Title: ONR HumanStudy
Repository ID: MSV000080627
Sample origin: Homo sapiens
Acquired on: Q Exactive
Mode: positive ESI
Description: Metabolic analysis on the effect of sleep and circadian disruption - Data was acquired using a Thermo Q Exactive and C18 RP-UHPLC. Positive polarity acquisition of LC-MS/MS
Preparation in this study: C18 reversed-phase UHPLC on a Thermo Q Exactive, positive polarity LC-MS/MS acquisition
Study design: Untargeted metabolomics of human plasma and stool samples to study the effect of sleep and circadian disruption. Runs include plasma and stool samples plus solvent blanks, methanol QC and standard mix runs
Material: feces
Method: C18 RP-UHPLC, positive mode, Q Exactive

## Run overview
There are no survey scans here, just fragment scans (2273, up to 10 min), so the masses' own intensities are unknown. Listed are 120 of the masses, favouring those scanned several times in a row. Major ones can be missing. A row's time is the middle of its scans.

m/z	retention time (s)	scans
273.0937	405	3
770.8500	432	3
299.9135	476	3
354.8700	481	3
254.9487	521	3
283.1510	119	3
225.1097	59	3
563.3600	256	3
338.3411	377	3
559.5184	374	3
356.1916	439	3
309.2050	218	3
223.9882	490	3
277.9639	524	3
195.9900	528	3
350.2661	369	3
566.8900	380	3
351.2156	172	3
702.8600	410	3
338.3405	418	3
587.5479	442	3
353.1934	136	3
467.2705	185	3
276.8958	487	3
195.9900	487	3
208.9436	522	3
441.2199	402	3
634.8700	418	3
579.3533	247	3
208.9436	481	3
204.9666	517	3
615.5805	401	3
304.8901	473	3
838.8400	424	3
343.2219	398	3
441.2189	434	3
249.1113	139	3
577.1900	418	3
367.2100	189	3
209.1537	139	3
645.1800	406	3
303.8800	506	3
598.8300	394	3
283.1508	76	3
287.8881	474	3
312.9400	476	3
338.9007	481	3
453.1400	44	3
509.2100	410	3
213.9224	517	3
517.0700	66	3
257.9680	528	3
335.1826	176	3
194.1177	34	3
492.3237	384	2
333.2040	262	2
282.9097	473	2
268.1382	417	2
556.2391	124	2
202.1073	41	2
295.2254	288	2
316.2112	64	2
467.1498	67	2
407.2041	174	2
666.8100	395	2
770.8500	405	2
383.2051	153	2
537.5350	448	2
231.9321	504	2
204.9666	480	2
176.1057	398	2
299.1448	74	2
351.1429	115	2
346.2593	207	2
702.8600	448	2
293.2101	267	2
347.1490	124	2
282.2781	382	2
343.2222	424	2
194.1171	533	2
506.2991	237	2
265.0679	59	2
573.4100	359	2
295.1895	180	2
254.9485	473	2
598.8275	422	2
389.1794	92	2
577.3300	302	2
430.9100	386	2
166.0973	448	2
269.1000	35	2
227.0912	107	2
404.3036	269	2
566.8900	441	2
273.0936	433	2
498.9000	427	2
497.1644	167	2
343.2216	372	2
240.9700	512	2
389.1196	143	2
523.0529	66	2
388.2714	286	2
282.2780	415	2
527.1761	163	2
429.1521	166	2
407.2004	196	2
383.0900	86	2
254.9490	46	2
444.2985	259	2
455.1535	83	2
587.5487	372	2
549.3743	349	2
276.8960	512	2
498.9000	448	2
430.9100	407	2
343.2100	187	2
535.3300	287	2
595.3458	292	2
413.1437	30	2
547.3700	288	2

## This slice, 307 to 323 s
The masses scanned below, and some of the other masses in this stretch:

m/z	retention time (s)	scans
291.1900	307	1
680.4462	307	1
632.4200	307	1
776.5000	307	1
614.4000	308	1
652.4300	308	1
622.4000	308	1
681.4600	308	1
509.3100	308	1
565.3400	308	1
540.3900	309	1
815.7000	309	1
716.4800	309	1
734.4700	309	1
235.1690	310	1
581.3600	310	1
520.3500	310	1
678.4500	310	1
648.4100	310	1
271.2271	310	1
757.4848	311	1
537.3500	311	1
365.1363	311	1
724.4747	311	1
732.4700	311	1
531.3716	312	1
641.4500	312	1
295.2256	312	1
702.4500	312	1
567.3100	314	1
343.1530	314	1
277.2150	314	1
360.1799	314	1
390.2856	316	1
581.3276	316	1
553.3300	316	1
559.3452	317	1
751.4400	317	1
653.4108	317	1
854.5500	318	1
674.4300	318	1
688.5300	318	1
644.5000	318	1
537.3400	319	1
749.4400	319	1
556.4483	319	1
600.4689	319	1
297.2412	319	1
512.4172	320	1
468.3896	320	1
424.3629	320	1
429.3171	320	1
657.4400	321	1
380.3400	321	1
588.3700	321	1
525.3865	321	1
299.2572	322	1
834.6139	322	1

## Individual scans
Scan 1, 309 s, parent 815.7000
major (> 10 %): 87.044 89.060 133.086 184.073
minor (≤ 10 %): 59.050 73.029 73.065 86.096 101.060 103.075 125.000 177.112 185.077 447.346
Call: Level 3: SM 42:1;O2 | C47H95N2O6P | [M+H]+.
Peak assignments: 59.050 C3H7O+; 73.029 C3H5O2+; 86.096 C5H12N+; 87.044 C4H7O2+; 125.000 C2H6O4P+; 184.073 C5H15NO4P+

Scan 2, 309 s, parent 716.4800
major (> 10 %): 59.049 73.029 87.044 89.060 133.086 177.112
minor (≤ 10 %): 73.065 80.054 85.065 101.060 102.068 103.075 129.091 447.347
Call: Low-mass fragments fit 89.060 C4H9O2+, 87.044 C4H7O2+, 73.029 C3H5O2+, 59.049 C3H7O+. Possible markers: 89.060 (polyethylene glycol unit).

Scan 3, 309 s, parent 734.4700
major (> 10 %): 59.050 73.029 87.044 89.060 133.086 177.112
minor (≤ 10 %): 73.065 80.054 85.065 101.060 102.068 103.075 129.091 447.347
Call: Best ion formula, uncertain: C37H68NO13+.
Peak assignments: 59.050 C3H7O+; 73.029 C3H5O2+; 73.065 C4H9O+; 85.065 C5H9O+; 87.044 C4H7O2+; 89.060 C4H9O2+; 101.060 C5H9O2+; 103.075 C5H11O2+; 129.091 C7H13O2+; 133.086 C6H13O3+; 177.112 C8H17O4+; 447.347 C28H47O4+

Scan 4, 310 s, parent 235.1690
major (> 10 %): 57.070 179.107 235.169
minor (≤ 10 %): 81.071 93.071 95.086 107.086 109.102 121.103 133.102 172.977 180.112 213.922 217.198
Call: C15H23O2+; most likely C15H22O2 as [M+H]+. No structure assigned.
Structure candidates for C15H22O2 [M+H]+, most likely first: 0.43 Petasol, C=C(C)C1CC2(C)C(=CC1=O)CCC(O)C2C; 0.09 3,5-Ditert-butyl-4-hydroxybenzaldehyde, CC(C)(C)c1cc(C=O)cc(C(C)(C)C)c1O; 0.06 3,5-Di-tert-butylsalicylaldehyde, CC(C)(C)c1cc(C=O)c(O)c(C(C)(C)C)c1; 0.42 none of these
Peak assignments: 57.070 C4H9+; 81.071 C6H9+; 93.071 C7H9+; 95.086 C7H11+; 107.086 C8H11+; 109.102 C8H13+; 121.103 C9H13+; 133.102 C10H13+; 179.107 C11H15O2+; 235.169 C15H23O2+ (precursor)

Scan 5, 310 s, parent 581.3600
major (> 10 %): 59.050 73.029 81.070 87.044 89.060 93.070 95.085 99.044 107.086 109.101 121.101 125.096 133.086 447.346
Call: C30H54NaO9+; most likely C30H54O9 as [M+Na]+. No structure assigned. This ion alone may not settle the call.
Peak assignments: 59.050 C3H7O+; 73.029 C3H5O2+; 81.070 C6H9+; 87.044 C4H7O2+; 89.060 C4H9O2+; 93.070 C7H9+; 95.085 C7H11+; 99.044 C5H7O2+; 107.086 C8H11+; 109.101 C8H13+; 121.101 C9H13+; 133.086 C6H13O3+

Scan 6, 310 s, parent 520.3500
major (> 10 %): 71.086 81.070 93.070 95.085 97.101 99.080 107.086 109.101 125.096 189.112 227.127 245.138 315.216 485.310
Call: C26H50NO9+; most likely C26H46O9 as [M+NH4]+. No structure assigned.
Peak assignments: 71.086 C5H11+; 81.070 C6H9+; 93.070 C7H9+; 95.085 C7H11+; 97.101 C7H13+; 99.080 C6H11O+; 107.086 C8H11+; 109.101 C8H13+; 189.112 C9H17O4+; 227.127 C12H19O4+; 245.138 C12H21O5+; 315.216 C17H31O5+; 485.310 C26H45O8+

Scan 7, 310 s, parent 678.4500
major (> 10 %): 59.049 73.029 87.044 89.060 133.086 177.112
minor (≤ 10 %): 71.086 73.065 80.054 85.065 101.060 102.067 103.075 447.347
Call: Low-mass fragments fit 89.060 C4H9O2+, 87.044 C4H7O2+, 73.029 C3H5O2+, 71.086 C5H11+, 59.049 C3H7O+. Possible markers: 89.060 (polyethylene glycol unit).

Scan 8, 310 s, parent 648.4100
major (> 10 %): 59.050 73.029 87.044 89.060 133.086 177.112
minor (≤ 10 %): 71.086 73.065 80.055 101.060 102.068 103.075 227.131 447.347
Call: C29H62NO14+; most likely C29H58O14 as [M+NH4]+. No structure assigned.
Structure candidates for C29H58O14 [M+NH4]+, most likely first: 0.24 COC(=O)CCOCCOCCOCCOCCOCCOCCOCCOCCOCCOCCOCCOC(C)C; 0.20 C=CCOCCOCCOCCOCCOCCOCCOCCOCCOCCOCCOCCOCCOCCO; 0.07 CC(C)(C)OC(=O)CCOCCOCCOCCOCCOCCOCCOCCOCCOCCOCCOCCO; 0.49 none of these
Peak assignments: 59.050 C3H7O+; 71.086 C5H11+; 73.029 C3H5O2+; 73.065 C4H9O+; 87.044 C4H7O2+; 89.060 C4H9O2+; 101.060 C5H9O2+; 103.075 C5H11O2+; 133.086 C6H13O3+; 177.112 C8H17O4+

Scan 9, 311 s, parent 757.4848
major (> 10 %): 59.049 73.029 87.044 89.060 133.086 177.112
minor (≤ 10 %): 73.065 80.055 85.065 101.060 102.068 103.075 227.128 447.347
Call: Low-mass fragments fit 89.060 C4H9O2+, 87.044 C4H7O2+, 73.029 C3H5O2+, 59.049 C3H7O+. Possible markers: 89.060 (polyethylene glycol unit).

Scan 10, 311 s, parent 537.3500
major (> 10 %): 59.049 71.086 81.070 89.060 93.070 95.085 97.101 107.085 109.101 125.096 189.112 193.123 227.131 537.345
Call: Low-mass fragments fit 109.101 C8H13+, 97.101 C7H13+, 93.070 C7H9+, 89.060 C4H9O2+, 81.070 C6H9+, 71.086 C5H11+, 59.049 C3H7O+. Possible markers: 89.060 (polyethylene glycol unit).

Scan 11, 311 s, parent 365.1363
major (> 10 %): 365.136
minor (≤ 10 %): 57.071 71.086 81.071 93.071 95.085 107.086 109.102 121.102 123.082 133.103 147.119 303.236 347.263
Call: Best ion formula, uncertain: C20H22NaO5+. This scan alone may not settle the call.
Peak assignments: 57.071 C4H9+; 71.086 C5H11+; 81.071 C6H9+; 93.071 C7H9+; 95.085 C7H11+; 107.086 C8H11+; 109.102 C8H13+; 121.102 C9H13+; 123.082 C8H11O+; 133.103 C10H13+; 365.136 C20H22NaO5+ (precursor)

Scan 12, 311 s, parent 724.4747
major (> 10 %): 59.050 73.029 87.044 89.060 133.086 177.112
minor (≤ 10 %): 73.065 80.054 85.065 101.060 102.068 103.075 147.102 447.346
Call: Best ion formula, uncertain: C32H70NO16+.
Structure candidates for C32H66O16 [M+NH4]+, most likely first: 0.08 OCCOCCOCCOCCOCCOCCOCCOCCCCOCCOCCOCCOCCOCCOCCOCCO (in silico); 0.07 CCOCCOCCOCCOCCOCCOCCOCCOCCOCCOCCOCCOCCOCCOCCOCCO; 0.85 none of these
Peak assignments: 59.050 C3H7O+; 73.029 C3H5O2+; 73.065 C4H9O+; 85.065 C5H9O+; 87.044 C4H7O2+; 89.060 C4H9O2+; 101.060 C5H9O2+; 103.075 C5H11O2+; 133.086 C6H13O3+; 147.102 C7H15O3+; 177.112 C8H17O4+

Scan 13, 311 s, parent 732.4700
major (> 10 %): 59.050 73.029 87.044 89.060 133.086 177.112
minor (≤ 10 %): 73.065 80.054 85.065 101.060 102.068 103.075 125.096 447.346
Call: Low-mass fragments fit 89.060 C4H9O2+, 87.044 C4H7O2+, 73.029 C3H5O2+, 59.050 C3H7O+. Possible markers: 89.060 (polyethylene glycol unit).

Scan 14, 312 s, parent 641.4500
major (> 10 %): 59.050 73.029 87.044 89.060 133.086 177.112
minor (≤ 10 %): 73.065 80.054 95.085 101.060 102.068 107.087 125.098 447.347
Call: Low-mass fragments fit 107.087 C8H11+, 89.060 C4H9O2+, 87.044 C4H7O2+, 73.029 C3H5O2+, 59.050 C3H7O+. Possible markers: 89.060 (polyethylene glycol unit).

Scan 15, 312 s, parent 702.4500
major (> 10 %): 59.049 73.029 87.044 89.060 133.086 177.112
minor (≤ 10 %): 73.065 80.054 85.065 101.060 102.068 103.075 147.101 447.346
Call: Low-mass fragments fit 89.060 C4H9O2+, 87.044 C4H7O2+, 73.029 C3H5O2+, 59.049 C3H7O+. Possible markers: 89.060 (polyethylene glycol unit).

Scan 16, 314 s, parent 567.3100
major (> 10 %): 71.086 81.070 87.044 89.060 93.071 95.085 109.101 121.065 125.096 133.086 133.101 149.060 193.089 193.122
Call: Best ion formula, uncertain: C28H48NaO10+.
Peak assignments: 71.086 C5H11+; 81.070 C6H9+; 87.044 C4H7O2+; 89.060 C4H9O2+; 93.071 C7H9+; 95.085 C7H11+; 109.101 C8H13+; 121.065 C8H9O+; 133.086 C6H13O3+; 133.101 C10H13+; 149.060 C9H9O2+; 193.122 C12H17O2+

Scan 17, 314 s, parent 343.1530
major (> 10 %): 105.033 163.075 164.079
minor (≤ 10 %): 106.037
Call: Tentatively Di(propylene glycol) dibenzoate, CC(COCC(C)OC(=O)c1ccccc1)OC(=O)c1ccccc1 (C20H22O5, [M+H]+). Class: Benzene and substituted derivatives.
Structure candidates for C20H22O5 [M+H]+, most likely first: 0.61 Di(propylene glycol) dibenzoate, CC(COCC(C)OC(=O)c1ccccc1)OC(=O)c1ccccc1; 0.11 2-(2-benzoyloxypropoxy)propyl benzoate, CC(COC(=O)c1ccccc1)OCC(C)OC(=O)c1ccccc1; 0.10 3-(3-benzoyloxypropoxy)propyl benzoate, O=C(OCCCOCCCOC(=O)c1ccccc1)c1ccccc1; 0.09 2-(1-benzoyloxypropan-2-yloxy)propyl benzoate, CC(COC(=O)c1ccccc1)OC(C)COC(=O)c1ccccc1; 0.09 none of these
Peak assignments: 105.033 C7H5O+; 163.075 C10H11O2+

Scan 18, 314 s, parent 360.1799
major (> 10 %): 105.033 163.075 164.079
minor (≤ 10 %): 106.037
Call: Appears at about the same time as scan 17, and the two masses fit one molecule, C20H22O5, as [M+H]+ there and [M+NH4]+ here. Tentatively Di(propylene glycol) dibenzoate, CC(COCC(C)OC(=O)c1ccccc1)OC(=O)c1ccccc1 (C20H22O5, [M+NH4]+). Class: Benzene and substituted derivatives.
Structure candidates for C20H22O5 [M+NH4]+, most likely first: 0.63 Di(propylene glycol) dibenzoate, CC(COCC(C)OC(=O)c1ccccc1)OC(=O)c1ccccc1; 0.14 2-(2-benzoyloxypropoxy)propyl benzoate, CC(COC(=O)c1ccccc1)OCC(C)OC(=O)c1ccccc1; 0.06 2-(1-benzoyloxypropan-2-yloxy)propyl benzoate, CC(COC(=O)c1ccccc1)OC(C)COC(=O)c1ccccc1; 0.04 3-(3-benzoyloxypropoxy)propyl benzoate, O=C(OCCCOCCCOC(=O)c1ccccc1)c1ccccc1; 0.13 none of these
Peak assignments: 105.033 C7H5O+; 163.075 C10H11O2+

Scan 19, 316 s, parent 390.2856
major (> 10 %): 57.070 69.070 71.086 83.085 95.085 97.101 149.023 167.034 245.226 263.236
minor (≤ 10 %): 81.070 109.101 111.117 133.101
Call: C20H40NO6+; most likely C20H36O6 as [M+NH4]+. No structure assigned. This scan alone may not settle the call.
Peak assignments: 57.070 C4H9+; 69.070 C5H9+; 71.086 C5H11+; 81.070 C6H9+; 83.085 C6H11+; 95.085 C7H11+; 97.101 C7H13+; 109.101 C8H13+; 111.117 C8H15+; 133.101 C10H13+; 149.023 C8H5O3+; 167.034 C8H7O4+; 245.226 C18H29+; 263.236 C18H31O+

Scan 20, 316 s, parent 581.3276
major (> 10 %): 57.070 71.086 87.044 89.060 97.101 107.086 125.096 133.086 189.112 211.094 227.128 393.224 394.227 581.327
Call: Best ion formula, uncertain: C29H50NaO10+.
Peak assignments: 57.070 C4H9+; 71.086 C5H11+; 87.044 C4H7O2+; 89.060 C4H9O2+; 97.101 C7H13+; 107.086 C8H11+; 133.086 C6H13O3+; 189.112 C9H17O4+; 211.094 C9H16NaO4+; 227.128 C12H19O4+; 581.327 C29H50NaO10+ (precursor)

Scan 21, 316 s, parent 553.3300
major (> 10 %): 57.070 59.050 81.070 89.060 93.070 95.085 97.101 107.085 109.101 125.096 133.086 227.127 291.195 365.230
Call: Best ion formula, uncertain: C28H50NaO9+.
Peak assignments: 57.070 C4H9+; 59.050 C3H7O+; 81.070 C6H9+; 89.060 C4H9O2+; 93.070 C7H9+; 95.085 C7H11+; 97.101 C7H13+; 107.085 C8H11+; 109.101 C8H13+; 133.086 C6H13O3+

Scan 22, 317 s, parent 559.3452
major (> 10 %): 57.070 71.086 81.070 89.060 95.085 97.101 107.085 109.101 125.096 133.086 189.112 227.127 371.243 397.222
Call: Best ion formula, uncertain: C29H51O10+.
Peak assignments: 57.070 C4H9+; 71.086 C5H11+; 81.070 C6H9+; 89.060 C4H9O2+; 95.085 C7H11+; 97.101 C7H13+; 107.085 C8H11+; 109.101 C8H13+; 133.086 C6H13O3+; 189.112 C9H17O4+; 227.127 C12H19O4+; 371.243 C20H35O6+; 397.222 C21H33O7+

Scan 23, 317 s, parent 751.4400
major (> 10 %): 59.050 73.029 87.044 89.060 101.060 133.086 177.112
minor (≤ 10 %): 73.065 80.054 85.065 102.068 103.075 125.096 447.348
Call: Low-mass fragments fit 89.060 C4H9O2+, 87.044 C4H7O2+, 73.029 C3H5O2+, 59.050 C3H7O+. Possible markers: 89.060 (polyethylene glycol unit). Tentative formulas, best first: C44H63O10+, score 0.14.

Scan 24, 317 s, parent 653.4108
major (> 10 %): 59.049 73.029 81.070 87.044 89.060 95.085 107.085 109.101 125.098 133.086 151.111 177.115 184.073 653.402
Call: Low-mass fragments fit 109.101 C8H13+, 107.085 C8H11+, 95.085 C7H11+, 89.060 C4H9O2+, 87.044 C4H7O2+, 81.070 C6H9+, 73.029 C3H5O2+, 59.049 C3H7O+. Possible markers: 89.060 (polyethylene glycol unit).

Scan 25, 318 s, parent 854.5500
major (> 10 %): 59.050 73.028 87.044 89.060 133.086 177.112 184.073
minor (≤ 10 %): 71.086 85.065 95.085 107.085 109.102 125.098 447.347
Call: Low-mass fragments fit 109.102 C8H13+, 107.085 C8H11+, 95.085 C7H11+, 89.060 C4H9O2+, 87.044 C4H7O2+, 73.028 C3H5O2+, 71.086 C5H11+, 59.050 C3H7O+. Possible markers: 89.060 (polyethylene glycol unit).

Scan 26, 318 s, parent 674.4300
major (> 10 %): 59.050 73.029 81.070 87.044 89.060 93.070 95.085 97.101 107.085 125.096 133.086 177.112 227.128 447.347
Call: Best ion formula, uncertain: C31H64NO14+. The call may need more than this one scan.
Peak assignments: 59.050 C3H7O+; 73.029 C3H5O2+; 81.070 C6H9+; 87.044 C4H7O2+; 89.060 C4H9O2+; 93.070 C7H9+; 95.085 C7H11+; 97.101 C7H13+; 107.085 C8H11+; 133.086 C6H13O3+; 177.112 C8H17O4+; 227.128 C12H19O4+; 447.347 C28H47O4+

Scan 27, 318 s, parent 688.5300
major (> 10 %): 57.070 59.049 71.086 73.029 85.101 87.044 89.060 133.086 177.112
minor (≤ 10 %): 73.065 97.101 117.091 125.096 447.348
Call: Low-mass fragments fit 97.101 C7H13+, 89.060 C4H9O2+, 87.044 C4H7O2+, 85.101 C6H13+, 73.029 C3H5O2+, 71.086 C5H11+, 59.049 C3H7O+, 57.070 C4H9+. Possible markers: 89.060 (polyethylene glycol unit).

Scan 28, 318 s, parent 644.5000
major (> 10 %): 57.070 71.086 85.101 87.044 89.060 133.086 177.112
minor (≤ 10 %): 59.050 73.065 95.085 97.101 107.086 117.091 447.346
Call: Best ion formula, uncertain: C32H70NO11+. This scan alone may not settle the call.
Structure candidates for C32H66O11 [M+NH4]+, most likely first: 0.20 CCCCCCCCCCCCOCCOCCOCCOCCOCCOCCOCCOCCOCCOCCO; 0.03 CC(C)CC(C)CC(CC(C)C)OCCOCCOCCOCCOCCOCCOCCOCCOCCOCCO; 0.77 none of these
Peak assignments: 57.070 C4H9+; 59.050 C3H7O+; 71.086 C5H11+; 73.065 C4H9O+; 85.101 C6H13+; 87.044 C4H7O2+; 89.060 C4H9O2+; 95.085 C7H11+; 97.101 C7H13+; 107.086 C8H11+; 117.091 C6H13O2+; 133.086 C6H13O3+; 177.112 C8H17O4+

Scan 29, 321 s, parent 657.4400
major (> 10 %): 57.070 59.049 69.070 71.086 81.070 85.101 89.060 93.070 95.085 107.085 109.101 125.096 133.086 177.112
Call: Low-mass fragments fit 109.101 C8H13+, 107.085 C8H11+, 93.070 C7H9+, 89.060 C4H9O2+, 85.101 C6H13+, 81.070 C6H9+, 71.086 C5H11+, 69.070 C5H9+, 59.049 C3H7O+, 57.070 C4H9+. Possible markers: 89.060 (polyethylene glycol unit).

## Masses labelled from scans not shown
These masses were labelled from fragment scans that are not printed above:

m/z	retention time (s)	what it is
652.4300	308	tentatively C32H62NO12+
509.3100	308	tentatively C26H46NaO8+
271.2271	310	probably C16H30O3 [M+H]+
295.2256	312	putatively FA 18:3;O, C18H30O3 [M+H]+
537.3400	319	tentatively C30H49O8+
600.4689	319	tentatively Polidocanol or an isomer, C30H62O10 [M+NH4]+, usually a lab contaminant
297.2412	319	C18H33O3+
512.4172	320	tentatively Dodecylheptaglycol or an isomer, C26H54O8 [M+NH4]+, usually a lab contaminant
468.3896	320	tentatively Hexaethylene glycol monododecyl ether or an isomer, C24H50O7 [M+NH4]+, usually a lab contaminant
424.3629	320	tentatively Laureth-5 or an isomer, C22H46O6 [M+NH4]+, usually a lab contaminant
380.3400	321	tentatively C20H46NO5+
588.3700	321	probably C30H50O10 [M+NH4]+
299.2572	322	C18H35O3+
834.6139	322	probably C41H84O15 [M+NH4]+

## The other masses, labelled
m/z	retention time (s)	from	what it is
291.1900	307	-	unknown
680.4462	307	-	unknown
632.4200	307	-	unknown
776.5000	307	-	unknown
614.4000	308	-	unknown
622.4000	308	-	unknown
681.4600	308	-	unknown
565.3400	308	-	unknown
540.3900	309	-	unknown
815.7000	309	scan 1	SM 42:1;O2, C47H95N2O6P [M+H]+
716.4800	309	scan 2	unknown
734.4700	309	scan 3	tentatively C37H68NO13+
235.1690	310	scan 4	probably C15H22O2 [M+H]+
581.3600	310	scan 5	probably C30H54O9 [M+Na]+
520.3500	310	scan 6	probably C26H46O9 [M+NH4]+
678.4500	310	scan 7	unknown
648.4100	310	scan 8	probably C29H58O14 [M+NH4]+
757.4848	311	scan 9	unknown
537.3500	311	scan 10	unknown
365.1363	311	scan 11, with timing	probably [M+Na]+ of the molecule that gives 343.1530 (tentatively Di(propylene glycol) dibenzoate), usually a lab contaminant
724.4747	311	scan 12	tentatively C32H70NO16+
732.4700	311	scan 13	unknown
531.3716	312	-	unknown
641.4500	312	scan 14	unknown
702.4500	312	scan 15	unknown
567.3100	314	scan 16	tentatively C28H48NaO10+
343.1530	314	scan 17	tentatively Di(propylene glycol) dibenzoate, C20H22O5 [M+H]+, usually a lab contaminant
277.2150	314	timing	probably [M+H-H2O]+ of the molecule that gives 295.2256 (putatively FA 18:3;O)
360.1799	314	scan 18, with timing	probably [M+NH4]+ of the molecule that gives 343.1530 (tentatively Di(propylene glycol) dibenzoate), usually a lab contaminant
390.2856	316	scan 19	probably C20H36O6 [M+NH4]+
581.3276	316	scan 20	tentatively C29H50NaO10+
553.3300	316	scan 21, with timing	tentatively C28H50NaO9+, though it may just be [M+H-H2O]+ of the molecule that gives 588.3700 (C30H50O10)
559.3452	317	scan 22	tentatively C29H51O10+
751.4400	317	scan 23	unknown
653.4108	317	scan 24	unknown
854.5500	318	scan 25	unknown
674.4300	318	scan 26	tentatively C31H64NO14+
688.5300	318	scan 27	unknown
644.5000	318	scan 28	tentatively C32H70NO11+
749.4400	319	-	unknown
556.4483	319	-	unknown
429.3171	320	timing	probably [M+Na]+ of the molecule that gives 424.3629 (tentatively Laureth-5 or an isomer), usually a lab contaminant
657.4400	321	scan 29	unknown
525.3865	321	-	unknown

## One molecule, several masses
- At 312 s, 2 masses probably come from one molecule, putatively FA 18:3;O (C18H30O3): 295.2256 [M+H]+ and 277.2150 [M+H-H2O]+.
- At 314 s, 3 masses probably come from one molecule, tentatively Di(propylene glycol) dibenzoate (C20H22O5), usually a lab contaminant: 343.1530 [M+H]+, 365.1363 [M+Na]+ and 360.1799 [M+NH4]+.
- At 320 s, 2 masses probably come from one molecule, tentatively Laureth-5 or an isomer (C22H46O6), usually a lab contaminant: 424.3629 [M+NH4]+ and 429.3171 [M+Na]+.